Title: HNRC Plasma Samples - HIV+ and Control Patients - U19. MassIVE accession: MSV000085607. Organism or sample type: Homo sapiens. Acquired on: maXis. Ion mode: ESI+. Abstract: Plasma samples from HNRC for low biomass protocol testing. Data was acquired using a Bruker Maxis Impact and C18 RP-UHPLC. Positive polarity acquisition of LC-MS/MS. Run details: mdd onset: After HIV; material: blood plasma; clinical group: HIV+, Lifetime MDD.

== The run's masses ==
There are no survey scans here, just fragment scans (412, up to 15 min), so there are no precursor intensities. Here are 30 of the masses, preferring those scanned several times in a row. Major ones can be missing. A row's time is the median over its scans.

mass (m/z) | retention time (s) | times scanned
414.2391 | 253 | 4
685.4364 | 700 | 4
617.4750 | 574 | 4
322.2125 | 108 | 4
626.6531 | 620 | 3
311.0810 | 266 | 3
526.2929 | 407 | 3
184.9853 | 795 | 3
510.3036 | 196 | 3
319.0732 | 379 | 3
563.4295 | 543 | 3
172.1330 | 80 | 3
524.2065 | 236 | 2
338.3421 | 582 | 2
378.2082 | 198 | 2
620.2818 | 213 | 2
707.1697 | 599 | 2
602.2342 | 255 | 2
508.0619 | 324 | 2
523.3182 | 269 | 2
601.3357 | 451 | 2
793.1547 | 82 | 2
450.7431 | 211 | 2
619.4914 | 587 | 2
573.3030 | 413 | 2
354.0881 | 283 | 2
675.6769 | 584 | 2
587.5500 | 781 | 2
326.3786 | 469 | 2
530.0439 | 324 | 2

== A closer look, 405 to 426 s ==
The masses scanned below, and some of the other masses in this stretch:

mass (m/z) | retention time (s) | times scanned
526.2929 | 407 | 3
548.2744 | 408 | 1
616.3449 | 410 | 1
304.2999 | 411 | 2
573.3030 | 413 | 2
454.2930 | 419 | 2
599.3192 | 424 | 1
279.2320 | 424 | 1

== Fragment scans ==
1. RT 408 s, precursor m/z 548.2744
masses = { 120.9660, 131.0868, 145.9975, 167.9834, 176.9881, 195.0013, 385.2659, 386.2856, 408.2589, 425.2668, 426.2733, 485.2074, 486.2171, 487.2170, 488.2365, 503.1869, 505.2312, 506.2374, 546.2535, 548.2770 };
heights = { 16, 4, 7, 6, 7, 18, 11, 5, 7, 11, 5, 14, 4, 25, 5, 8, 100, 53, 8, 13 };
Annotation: Probably LPE 22:6, C27H44NO7P, as [M+Na]+. (p = 0.72).
Peak formulas, by exact mass: 145.9975: C2H6NNaO3P+; 505.2312: C25H39NaO7P+; 506.2374: C25H40NaO7P+•; 548.2770: precursor

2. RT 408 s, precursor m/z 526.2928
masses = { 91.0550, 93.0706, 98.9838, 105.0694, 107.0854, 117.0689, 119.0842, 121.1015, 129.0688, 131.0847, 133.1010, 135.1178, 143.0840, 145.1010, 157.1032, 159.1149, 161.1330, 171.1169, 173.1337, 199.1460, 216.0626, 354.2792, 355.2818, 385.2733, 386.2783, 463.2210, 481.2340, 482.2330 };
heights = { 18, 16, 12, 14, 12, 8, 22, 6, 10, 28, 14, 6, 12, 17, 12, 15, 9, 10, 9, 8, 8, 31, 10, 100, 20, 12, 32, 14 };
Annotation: Appears at about the same time as scan 1, and the two masses fit one molecule, C27H44NO7P, as [M+Na]+ there and [M+H]+ here. [M+H]+ of LPE 22:6, C27H44NO7P (rule-based lipid annotation). The chain is known only by its carbons and double bonds.
Peak formulas, by exact mass: 91.0550: C7H7+; 93.0706: C7H9+; 98.9838: H4O4P+; 105.0694: C8H9+; 107.0854: C8H11+; 117.0689: C9H9+; 121.1015: C9H13+; 129.0688: C10H9+; 131.0847: C10H11+; 133.1010: C10H13+; 145.1010: C11H13+; 161.1330: C12H17+; 171.1169: C13H15+; 216.0626: C5H15NO6P+; 354.2792: C24H36NO+; 385.2733: C25H37O3+; 481.2340: C25H38O7P+

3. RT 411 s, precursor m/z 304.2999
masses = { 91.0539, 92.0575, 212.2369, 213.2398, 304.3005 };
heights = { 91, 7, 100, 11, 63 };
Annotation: [M]+ of C21H38N: Benzododecinium, CCCCCCCCCCCC[N+](C)(C)Cc1ccccc1, or an isomer much like it. (p = 0.97). Class: Benzene and substituted derivatives.
Peak formulas, by exact mass: 91.0539: C7H7+; 212.2369: C14H30N+; 304.3005: precursor

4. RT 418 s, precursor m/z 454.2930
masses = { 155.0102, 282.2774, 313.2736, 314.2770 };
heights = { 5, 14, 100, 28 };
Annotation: LPE 16:0, C21H44NO7P, [M+H]+; lysophosphatidylethanolamine by its class-specific fragments.
Peak formulas, by exact mass: 155.0102: C3H8O5P+; 282.2774: C18H36NO+; 313.2736: C19H37O3+

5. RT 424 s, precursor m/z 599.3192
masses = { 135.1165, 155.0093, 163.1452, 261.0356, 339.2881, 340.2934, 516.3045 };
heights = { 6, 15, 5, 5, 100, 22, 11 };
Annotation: Ion C27H52O12P+, likely [M+H]+ of C27H51O12P; structure open. (p = 0.96). Class: Glycerophospholipids.
Peak formulas, by exact mass: 135.1165: C10H15+; 155.0093: C3H8O5P+; 261.0356: C6H14O9P+; 339.2881: C21H39O3+

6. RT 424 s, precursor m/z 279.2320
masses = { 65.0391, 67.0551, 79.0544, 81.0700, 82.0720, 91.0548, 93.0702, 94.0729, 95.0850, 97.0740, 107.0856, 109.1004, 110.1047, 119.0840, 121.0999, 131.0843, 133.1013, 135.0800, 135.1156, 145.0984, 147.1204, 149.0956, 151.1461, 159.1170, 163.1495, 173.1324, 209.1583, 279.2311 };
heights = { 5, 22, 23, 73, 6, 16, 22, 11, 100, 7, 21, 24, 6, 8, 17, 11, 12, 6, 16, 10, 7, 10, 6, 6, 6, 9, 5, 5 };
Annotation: The ion is C18H31O2+. (p = 1.00).
Peak formulas, by exact mass: 65.0391: C5H5+; 79.0544: C6H7+; 81.0700: C6H9+; 91.0548: C7H7+; 93.0702: C7H9+; 95.0850: C7H11+; 107.0856: C8H11+; 109.1004: C8H13+; 131.0843: C10H11+; 133.1013: C10H13+; 135.0800: C9H11O+; 149.0956: C10H13O+; 279.2311: precursor

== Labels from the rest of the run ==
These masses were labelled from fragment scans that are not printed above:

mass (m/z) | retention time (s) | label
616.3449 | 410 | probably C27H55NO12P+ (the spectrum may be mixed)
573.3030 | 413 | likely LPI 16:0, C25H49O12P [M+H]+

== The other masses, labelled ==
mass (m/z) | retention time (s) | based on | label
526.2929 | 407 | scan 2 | LPE 22:6, C27H44NO7P [M+H]+
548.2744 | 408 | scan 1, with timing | probably [M+Na]+ of the molecule that gives 526.2929 (LPE 22:6)
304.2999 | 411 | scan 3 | Benzododecinium or an isomer, C21H38N [M]+, usually a lab contaminant
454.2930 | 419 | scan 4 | LPE 16:0, C21H44NO7P [M+H]+
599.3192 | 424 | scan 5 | probably C27H51O12P [M+H]+
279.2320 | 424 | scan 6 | C18H31O2+

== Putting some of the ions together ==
- At 407 s, 2 masses probably come from one molecule, LPE 22:6 (C27H44NO7P): 526.2929 [M+H]+ and 548.2744 [M+Na]+.